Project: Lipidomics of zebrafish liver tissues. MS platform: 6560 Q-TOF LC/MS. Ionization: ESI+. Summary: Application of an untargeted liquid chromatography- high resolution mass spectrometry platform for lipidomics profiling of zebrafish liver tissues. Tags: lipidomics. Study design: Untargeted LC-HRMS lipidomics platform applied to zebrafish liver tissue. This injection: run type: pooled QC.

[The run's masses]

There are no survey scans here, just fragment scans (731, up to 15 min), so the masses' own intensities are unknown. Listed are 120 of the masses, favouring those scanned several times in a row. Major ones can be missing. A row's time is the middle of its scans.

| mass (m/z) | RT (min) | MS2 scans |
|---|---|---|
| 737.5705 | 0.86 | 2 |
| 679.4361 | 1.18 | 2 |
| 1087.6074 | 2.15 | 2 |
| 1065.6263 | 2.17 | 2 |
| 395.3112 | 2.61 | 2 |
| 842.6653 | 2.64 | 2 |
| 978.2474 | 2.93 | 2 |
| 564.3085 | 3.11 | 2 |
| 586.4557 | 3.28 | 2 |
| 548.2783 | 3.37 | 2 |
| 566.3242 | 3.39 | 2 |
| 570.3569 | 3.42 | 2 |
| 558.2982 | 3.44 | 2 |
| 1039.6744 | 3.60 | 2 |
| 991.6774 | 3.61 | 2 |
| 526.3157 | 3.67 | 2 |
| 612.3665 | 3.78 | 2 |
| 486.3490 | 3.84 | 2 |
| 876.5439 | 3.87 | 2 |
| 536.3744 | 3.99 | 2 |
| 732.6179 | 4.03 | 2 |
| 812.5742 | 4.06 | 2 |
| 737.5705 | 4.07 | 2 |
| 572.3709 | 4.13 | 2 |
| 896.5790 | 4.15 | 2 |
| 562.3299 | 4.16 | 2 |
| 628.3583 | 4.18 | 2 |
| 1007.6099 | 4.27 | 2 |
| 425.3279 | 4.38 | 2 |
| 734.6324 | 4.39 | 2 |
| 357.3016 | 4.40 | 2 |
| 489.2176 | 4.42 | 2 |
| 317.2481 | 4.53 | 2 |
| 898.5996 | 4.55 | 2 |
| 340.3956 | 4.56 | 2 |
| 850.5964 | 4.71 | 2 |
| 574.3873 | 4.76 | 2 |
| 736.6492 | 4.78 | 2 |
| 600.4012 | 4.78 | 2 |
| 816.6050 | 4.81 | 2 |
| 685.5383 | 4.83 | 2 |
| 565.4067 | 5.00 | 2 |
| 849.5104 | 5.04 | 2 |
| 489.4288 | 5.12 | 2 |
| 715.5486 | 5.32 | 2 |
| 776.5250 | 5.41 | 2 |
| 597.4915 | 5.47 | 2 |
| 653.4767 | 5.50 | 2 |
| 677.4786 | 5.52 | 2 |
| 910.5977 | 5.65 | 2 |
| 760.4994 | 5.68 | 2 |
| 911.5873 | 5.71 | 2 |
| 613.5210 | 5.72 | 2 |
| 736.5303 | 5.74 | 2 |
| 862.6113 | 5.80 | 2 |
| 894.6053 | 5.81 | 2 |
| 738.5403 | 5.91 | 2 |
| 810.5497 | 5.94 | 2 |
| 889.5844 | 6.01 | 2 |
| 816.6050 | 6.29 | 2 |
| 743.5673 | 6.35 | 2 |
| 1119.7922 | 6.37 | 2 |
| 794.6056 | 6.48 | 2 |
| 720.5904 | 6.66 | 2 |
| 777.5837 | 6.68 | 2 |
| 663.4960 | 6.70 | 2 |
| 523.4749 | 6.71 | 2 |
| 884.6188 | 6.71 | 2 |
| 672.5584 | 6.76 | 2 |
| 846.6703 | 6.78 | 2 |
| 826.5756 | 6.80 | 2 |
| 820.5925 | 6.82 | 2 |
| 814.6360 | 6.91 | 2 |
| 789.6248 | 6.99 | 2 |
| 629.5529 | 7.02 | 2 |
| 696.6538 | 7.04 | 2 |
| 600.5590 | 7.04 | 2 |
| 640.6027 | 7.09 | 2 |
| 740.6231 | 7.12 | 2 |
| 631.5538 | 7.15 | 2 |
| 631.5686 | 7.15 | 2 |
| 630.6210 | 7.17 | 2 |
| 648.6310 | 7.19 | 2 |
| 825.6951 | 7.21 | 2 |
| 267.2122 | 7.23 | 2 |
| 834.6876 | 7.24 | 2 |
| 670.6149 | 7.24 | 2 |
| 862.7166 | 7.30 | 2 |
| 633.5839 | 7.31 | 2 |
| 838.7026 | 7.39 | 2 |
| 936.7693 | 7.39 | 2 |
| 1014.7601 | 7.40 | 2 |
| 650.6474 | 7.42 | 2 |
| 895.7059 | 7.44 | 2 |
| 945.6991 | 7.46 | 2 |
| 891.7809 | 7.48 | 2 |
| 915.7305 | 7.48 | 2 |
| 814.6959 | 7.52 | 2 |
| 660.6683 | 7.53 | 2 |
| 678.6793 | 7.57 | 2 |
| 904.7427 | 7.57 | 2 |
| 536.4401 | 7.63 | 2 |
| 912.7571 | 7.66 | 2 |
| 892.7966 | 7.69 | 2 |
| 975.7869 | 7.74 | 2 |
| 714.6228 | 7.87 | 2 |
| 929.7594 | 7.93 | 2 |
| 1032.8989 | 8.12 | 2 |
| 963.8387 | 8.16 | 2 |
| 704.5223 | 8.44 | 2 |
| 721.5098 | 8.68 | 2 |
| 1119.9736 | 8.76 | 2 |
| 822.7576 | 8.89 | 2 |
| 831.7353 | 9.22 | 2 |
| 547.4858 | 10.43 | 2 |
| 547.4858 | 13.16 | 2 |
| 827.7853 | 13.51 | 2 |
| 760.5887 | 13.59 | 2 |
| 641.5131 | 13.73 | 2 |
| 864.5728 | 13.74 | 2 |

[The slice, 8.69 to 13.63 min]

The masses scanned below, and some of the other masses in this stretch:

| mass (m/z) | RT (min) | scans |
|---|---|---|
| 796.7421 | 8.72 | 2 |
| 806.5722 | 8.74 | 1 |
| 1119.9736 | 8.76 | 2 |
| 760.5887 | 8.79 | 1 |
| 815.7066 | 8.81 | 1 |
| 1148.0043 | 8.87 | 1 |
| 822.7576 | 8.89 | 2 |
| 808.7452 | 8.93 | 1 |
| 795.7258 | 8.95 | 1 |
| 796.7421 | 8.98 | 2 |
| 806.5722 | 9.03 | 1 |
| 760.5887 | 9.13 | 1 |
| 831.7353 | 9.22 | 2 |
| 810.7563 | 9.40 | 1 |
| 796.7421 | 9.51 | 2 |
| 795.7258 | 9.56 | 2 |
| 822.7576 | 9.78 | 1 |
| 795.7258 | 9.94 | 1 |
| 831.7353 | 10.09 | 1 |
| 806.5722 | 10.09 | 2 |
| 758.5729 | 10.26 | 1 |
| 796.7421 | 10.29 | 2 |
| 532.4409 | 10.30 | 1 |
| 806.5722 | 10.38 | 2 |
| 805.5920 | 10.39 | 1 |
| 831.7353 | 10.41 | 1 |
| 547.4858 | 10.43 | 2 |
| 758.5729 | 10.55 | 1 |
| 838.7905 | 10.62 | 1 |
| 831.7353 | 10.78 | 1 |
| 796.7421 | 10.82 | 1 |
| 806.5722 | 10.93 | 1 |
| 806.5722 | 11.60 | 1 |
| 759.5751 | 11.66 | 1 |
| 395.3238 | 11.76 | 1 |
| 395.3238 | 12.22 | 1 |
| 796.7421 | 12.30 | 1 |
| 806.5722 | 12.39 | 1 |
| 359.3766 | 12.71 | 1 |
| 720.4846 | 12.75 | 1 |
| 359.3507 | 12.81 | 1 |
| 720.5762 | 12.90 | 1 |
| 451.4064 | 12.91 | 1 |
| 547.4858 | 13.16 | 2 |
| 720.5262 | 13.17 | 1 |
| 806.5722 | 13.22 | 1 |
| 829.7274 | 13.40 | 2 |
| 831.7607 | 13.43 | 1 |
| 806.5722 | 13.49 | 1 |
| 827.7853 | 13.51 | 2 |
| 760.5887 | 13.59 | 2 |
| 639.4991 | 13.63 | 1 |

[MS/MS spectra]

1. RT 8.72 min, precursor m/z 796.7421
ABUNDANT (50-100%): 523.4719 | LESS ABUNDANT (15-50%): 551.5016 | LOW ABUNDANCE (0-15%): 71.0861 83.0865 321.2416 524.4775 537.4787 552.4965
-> Level 3: TG 46:0 | C49H94O6 | [M+NH4]+. Only the total of carbons and double bonds is known.
Peak formulas, by exact mass: 321.2416 = C20H33O3+ | 523.4719 = C33H63O4+ | 551.5016 = C35H67O4+

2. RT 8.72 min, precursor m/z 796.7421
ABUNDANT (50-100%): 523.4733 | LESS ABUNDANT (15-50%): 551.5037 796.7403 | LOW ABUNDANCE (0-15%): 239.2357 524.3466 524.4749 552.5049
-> [M+NH4]+ of TG 46:0, C49H94O6 (rule-based lipid annotation). Sum composition; the individual chains are not resolved.
Peak formulas, by exact mass: 239.2357 = C16H31O+ | 523.4733 = C33H63O4+ | 551.5037 = C35H67O4+ | 796.7403 = precursor

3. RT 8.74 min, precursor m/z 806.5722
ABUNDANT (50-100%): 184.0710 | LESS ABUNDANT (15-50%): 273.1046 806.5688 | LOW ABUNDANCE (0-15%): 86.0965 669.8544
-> Tentative composition C46H81NO8P+. This scan alone may not settle the call.

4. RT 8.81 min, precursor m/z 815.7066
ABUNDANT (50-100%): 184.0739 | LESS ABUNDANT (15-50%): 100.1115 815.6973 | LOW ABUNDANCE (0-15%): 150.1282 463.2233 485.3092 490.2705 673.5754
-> SM 42:1;O2, C47H95N2O6P, [M+H]+; sphingomyelin by its class-specific fragments.
Peak formulas, by exact mass: 100.1115 = C6H14N+ | 150.1282 = C10H16N+ | 184.0739 = C5H15NO4P+ | 815.6973 = precursor

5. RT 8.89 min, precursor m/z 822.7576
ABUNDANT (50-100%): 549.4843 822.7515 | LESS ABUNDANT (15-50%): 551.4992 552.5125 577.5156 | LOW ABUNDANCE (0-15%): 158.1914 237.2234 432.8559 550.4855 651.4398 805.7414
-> Level 3: TG 48:1 | C51H96O6 | [M+NH4]+.
Peak formulas, by exact mass: 549.4843 = C35H65O4+ | 551.4992 = C35H67O4+ | 577.5156 = C37H69O4+ | 822.7515 = precursor

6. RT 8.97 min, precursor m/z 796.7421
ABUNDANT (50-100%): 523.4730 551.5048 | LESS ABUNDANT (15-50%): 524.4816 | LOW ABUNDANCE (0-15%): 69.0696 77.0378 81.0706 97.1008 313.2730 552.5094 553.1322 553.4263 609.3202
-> Lipid: TG 46:0 (C49H94O6, [M+NH4]+).
Peak formulas, by exact mass: 69.0696 = C5H9+ | 77.0378 = C6H5+ | 97.1008 = C7H13+ | 313.2730 = C19H37O3+ | 523.4730 = C33H63O4+ | 551.5048 = C35H67O4+

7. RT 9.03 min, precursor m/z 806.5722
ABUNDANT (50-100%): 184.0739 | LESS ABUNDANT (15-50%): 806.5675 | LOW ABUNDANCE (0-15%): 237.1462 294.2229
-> Likely formula C46H80NO8P ([M+H]+, ion C46H81NO8P+). (p = 0.81).
Peak formulas, by exact mass: 184.0739 = C5H15NO4P+ | 294.2229 = C21H28N+ | 806.5675 = precursor

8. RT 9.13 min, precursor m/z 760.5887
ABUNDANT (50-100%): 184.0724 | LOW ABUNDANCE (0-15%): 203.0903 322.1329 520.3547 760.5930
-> Likely formula C42H82NO8P ([M+H]+, ion C42H83NO8P+). (p = 0.98).
Peak formulas, by exact mass: 184.0724 = C5H15NO4P+ | 203.0903 = C9H15O5+ | 760.5930 = precursor

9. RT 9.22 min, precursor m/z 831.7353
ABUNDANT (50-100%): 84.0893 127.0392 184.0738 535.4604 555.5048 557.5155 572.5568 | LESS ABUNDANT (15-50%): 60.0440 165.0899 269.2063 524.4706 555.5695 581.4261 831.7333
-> SM 43:0;O2, C48H99N2O6P, [M+H]+; sphingomyelin by its class-specific fragments. Sum composition; the individual chains are not resolved.
Peak formulas, by exact mass: 60.0440 = C2H6NO+ | 127.0392 = C6H7O3+ | 165.0899 = C10H13O2+ | 184.0738 = C5H15NO4P+ | 535.4604 = C29H64N2O4P+ | 555.5695 = C36H75O3+ | 831.7333 = precursor

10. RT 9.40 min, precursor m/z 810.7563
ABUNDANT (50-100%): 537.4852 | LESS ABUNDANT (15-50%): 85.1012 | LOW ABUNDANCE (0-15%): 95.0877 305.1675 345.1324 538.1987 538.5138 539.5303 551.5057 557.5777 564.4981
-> Lipid: TG 47:0 (C50H96O6, [M+NH4]+).
Peak formulas, by exact mass: 85.1012 = C6H13+ | 537.4852 = C34H65O4+ | 551.5057 = C35H67O4+

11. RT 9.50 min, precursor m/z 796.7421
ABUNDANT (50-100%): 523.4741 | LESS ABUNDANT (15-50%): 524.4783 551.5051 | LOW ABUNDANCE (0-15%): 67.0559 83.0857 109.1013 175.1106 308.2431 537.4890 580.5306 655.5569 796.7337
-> triacylglycerol; TG 46:0; C49H94O6; [M+NH4]+.
Peak formulas, by exact mass: 109.1013 = C8H13+ | 175.1106 = C12H15O+ | 308.2431 = C15H34NO5+ | 523.4741 = C33H63O4+ | 537.4890 = C34H65O4+ | 551.5051 = C35H67O4+ | 580.5306 = C36H70NO4+ | 796.7337 = precursor

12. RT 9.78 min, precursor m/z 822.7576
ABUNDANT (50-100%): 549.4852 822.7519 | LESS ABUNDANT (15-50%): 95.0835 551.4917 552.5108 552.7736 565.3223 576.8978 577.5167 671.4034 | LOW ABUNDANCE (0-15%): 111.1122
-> Likely formula C51H96O6 ([M+NH4]+, ion C51H100NO6+). (p = 0.92).
Peak formulas, by exact mass: 549.4852 = C35H65O4+ | 577.5167 = C37H69O4+ | 822.7519 = precursor

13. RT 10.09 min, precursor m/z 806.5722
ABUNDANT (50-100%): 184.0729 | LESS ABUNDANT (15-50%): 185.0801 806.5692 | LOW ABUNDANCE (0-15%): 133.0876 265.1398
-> Likely formula C46H80NO8P ([M+H]+, ion C46H81NO8P+). (p = 0.81).
Peak formulas, by exact mass: 184.0729 = C5H15NO4P+ | 185.0801 = C9H13O4+ | 806.5692 = precursor

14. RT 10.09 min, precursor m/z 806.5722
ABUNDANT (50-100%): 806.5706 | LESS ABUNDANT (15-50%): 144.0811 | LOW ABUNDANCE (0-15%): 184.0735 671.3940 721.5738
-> A weak lead: PC 38:6, C46H80NO8P, [M+H]+. (p = 0.70).
Peak formulas, by exact mass: 144.0811 = C10H10N+ | 184.0735 = C5H15NO4P+ | 721.5738 = C43H80NO5P+• | 806.5706 = precursor

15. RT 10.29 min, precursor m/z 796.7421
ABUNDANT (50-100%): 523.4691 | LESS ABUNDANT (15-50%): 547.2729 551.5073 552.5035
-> Likely formula C49H94O6 ([M+NH4]+, ion C49H98NO6+). This scan alone may not settle the call. (p = 0.93).
Peak formulas, by exact mass: 523.4691 = C33H63O4+

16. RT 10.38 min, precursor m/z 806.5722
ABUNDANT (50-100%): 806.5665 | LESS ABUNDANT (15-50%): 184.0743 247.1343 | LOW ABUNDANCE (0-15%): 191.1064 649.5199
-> Likely formula C46H80NO8P ([M+H]+, ion C46H81NO8P+). (p = 0.81).
Peak formulas, by exact mass: 191.1064 = C12H15O2+ | 247.1343 = C15H19O3+ | 806.5665 = precursor

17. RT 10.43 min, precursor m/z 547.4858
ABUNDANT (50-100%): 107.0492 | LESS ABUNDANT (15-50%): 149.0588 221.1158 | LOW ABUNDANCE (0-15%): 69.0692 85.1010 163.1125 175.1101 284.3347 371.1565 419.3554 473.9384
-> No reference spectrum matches. No confident formula. Low-mass fragments fit 163.1125 C11H15O+, 85.1010 C6H13+, 69.0692 C5H9+.

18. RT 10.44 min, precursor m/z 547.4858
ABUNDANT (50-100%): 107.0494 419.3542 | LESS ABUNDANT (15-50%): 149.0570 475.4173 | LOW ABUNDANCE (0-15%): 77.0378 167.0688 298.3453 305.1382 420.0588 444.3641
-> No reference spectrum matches. Tentative formulas, best first: C34H63N2O3+ 0.22. Low-mass fragments fit 107.0494 C7H7O+.

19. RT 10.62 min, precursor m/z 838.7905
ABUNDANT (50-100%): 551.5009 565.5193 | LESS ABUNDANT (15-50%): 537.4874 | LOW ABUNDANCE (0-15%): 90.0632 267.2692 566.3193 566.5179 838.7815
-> Level 3: TG 49:0 | C52H100O6 | [M+NH4]+.
Peak formulas, by exact mass: 267.2692 = C18H35O+ | 537.4874 = C34H65O4+ | 551.5009 = C35H67O4+ | 565.5193 = C36H69O4+ | 838.7815 = precursor

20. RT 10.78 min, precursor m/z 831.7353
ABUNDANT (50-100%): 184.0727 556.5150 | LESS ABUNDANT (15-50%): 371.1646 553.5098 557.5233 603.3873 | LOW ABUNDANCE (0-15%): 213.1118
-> Lipid: SM 43:0;O2 (C48H99N2O6P, [M+H]+).
Peak formulas, by exact mass: 184.0727 = C5H15NO4P+

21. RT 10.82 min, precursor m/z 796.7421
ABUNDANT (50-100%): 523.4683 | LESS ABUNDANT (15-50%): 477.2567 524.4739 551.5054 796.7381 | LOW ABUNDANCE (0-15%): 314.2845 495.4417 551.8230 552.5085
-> triacylglycerol; TG 46:0; C49H94O6; [M+NH4]+.
Peak formulas, by exact mass: 314.2845 = C22H36N+ | 495.4417 = C31H59O4+ | 523.4683 = C33H63O4+ | 551.5054 = C35H67O4+ | 796.7381 = precursor

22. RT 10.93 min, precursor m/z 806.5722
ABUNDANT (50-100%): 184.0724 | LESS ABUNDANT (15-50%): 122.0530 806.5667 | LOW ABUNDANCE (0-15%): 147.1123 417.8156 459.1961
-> [M+H]+ of PC 38:6, C46H80NO8P (rule-based lipid annotation).
Peak formulas, by exact mass: 184.0724 = C5H15NO4P+ | 806.5667 = precursor

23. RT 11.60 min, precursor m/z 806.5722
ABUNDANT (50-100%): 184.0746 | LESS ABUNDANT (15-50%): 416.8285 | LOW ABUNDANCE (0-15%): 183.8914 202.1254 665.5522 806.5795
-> Tentative composition C46H81NO8P+. (p = 0.81).
Peak formulas, by exact mass: 184.0746 = C12H10NO+ | 665.5522 = C44H73O4+

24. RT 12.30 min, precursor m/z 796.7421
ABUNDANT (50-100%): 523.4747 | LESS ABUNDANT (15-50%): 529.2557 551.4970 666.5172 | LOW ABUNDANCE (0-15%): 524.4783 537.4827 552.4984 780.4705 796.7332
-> Level 3: TG 46:0 | C49H94O6 | [M+NH4]+.
Peak formulas, by exact mass: 523.4747 = C33H63O4+ | 796.7332 = precursor

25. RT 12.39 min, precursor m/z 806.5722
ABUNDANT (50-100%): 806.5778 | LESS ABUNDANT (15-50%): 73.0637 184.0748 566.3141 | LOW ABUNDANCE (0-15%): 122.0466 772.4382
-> [M+H]+ of PC 38:6, C46H80NO8P (rule-based lipid annotation).
Peak formulas, by exact mass: 73.0637 = C4H9O+ | 184.0748 = C12H10NO+ | 806.5778 = precursor

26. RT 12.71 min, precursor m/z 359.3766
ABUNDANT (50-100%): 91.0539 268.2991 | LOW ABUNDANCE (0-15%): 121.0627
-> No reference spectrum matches. Tentative formulas, best first: C20H47N4O+ 0.11. Low-mass fragments fit 91.0539 C7H7+. Often a marker: 91.0539 (benzyl or tropylium); isomers are possible.

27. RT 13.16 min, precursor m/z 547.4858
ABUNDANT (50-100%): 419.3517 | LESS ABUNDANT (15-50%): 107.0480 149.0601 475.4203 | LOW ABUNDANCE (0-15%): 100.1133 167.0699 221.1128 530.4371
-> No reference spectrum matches. Tentative formulas, best first: C34H63N2O3+ 0.24.

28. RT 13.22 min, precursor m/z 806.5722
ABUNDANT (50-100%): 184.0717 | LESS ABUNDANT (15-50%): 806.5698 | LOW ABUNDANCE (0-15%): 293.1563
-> Tentative composition C46H81NO8P+. This scan alone may not settle the call. (p = 0.69).
Peak formulas, by exact mass: 806.5698 = precursor

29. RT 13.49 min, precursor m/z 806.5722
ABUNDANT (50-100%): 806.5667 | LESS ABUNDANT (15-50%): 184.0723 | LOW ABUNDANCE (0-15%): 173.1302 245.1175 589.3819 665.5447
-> Lipid: PC 38:6 (C46H80NO8P, [M+H]+).
Peak formulas, by exact mass: 184.0723 = C5H15NO4P+ | 245.1175 = C15H17O3+ | 589.3819 = C31H58O8P+ | 806.5667 = precursor

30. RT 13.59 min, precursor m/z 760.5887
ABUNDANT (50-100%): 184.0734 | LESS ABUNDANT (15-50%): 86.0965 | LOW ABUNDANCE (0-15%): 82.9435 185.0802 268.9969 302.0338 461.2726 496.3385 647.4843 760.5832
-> [M+H]+ of PC 34:1, C42H82NO8P (rule-based lipid annotation).
Peak formulas, by exact mass: 86.0965 = C5H12N+ | 184.0734 = C5H15NO4P+ | 185.0802 = C9H13O4+ | 496.3385 = C24H51NO7P+ | 760.5832 = precursor

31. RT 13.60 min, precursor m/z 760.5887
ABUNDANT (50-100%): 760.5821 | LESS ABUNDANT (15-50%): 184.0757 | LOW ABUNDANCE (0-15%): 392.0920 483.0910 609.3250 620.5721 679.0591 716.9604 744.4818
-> Likely formula C42H82NO8P ([M+H]+, ion C42H83NO8P+). (p = 0.82).
Peak formulas, by exact mass: 184.0757 = C12H10NO+ | 620.5721 = C36H79NO4P+ | 760.5821 = precursor

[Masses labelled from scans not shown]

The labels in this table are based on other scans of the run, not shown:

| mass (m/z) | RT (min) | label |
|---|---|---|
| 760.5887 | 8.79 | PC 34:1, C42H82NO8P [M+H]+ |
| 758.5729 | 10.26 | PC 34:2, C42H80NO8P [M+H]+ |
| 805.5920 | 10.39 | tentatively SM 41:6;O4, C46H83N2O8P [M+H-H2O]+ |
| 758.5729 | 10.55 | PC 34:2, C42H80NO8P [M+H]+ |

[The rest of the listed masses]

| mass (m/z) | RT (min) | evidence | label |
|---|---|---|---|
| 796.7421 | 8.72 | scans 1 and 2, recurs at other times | TG 46:0, C49H94O6 [M+NH4]+ (perhaps background, or a peak's tail) |
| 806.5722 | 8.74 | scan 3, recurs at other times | tentatively C46H81NO8P+ (perhaps background, or a peak's tail) |
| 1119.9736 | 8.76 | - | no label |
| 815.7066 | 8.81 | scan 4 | SM 42:1;O2, C47H95N2O6P [M+H]+ |
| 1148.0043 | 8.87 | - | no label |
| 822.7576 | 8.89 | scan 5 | TG 48:1, C51H96O6 [M+NH4]+ |
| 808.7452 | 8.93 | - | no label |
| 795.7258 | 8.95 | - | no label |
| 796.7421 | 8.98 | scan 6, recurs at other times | TG 46:0, C49H94O6 [M+NH4]+ (perhaps background, or a peak's tail) |
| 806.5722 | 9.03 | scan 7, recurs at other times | probably C46H80NO8P [M+H]+ (perhaps background, or a peak's tail) |
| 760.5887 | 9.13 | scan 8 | probably C42H82NO8P [M+H]+ |
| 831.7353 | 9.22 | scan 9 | SM 43:0;O2, C48H99N2O6P [M+H]+ |
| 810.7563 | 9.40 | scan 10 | TG 47:0, C50H96O6 [M+NH4]+ |
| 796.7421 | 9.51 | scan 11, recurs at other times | TG 46:0, C49H94O6 [M+NH4]+ (perhaps background, or a peak's tail) |
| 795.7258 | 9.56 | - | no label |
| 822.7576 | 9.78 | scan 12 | probably C51H96O6 [M+NH4]+ |
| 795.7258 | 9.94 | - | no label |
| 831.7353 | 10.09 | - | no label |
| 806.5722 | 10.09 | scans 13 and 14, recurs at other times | tentatively PC 38:6, C46H80NO8P [M+H]+ (perhaps background, or a peak's tail) |
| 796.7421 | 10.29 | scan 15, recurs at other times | probably C49H94O6 [M+NH4]+ (perhaps background, or a peak's tail) |
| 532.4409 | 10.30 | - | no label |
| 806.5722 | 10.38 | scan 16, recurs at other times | probably C46H80NO8P [M+H]+ (perhaps background, or a peak's tail) |
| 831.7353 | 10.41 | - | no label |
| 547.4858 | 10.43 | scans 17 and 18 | no label |
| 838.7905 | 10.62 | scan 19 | TG 49:0, C52H100O6 [M+NH4]+ |
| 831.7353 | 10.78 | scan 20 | SM 43:0;O2, C48H99N2O6P [M+H]+ |
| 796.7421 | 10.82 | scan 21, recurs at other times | TG 46:0, C49H94O6 [M+NH4]+ (perhaps background, or a peak's tail) |
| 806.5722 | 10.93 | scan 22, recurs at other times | PC 38:6, C46H80NO8P [M+H]+ (perhaps background, or a peak's tail) |
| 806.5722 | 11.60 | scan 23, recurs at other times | tentatively C46H81NO8P+ (perhaps background, or a peak's tail) |
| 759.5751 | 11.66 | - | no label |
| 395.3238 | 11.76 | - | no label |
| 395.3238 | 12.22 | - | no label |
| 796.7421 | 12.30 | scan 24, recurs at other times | TG 46:0, C49H94O6 [M+NH4]+ (perhaps background, or a peak's tail) |
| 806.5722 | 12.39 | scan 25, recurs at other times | PC 38:6, C46H80NO8P [M+H]+ (perhaps background, or a peak's tail) |
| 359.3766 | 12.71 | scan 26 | no label |
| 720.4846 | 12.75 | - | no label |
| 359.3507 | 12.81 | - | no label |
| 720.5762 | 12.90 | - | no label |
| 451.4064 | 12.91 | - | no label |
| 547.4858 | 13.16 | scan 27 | no label |
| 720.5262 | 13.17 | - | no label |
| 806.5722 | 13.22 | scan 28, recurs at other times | tentatively C46H81NO8P+ (perhaps background, or a peak's tail) |
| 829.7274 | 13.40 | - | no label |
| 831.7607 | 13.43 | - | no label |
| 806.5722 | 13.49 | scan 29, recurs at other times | PC 38:6, C46H80NO8P [M+H]+ (perhaps background, or a peak's tail) |
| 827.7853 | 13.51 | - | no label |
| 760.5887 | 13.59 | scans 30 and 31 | PC 34:1, C42H82NO8P [M+H]+ |
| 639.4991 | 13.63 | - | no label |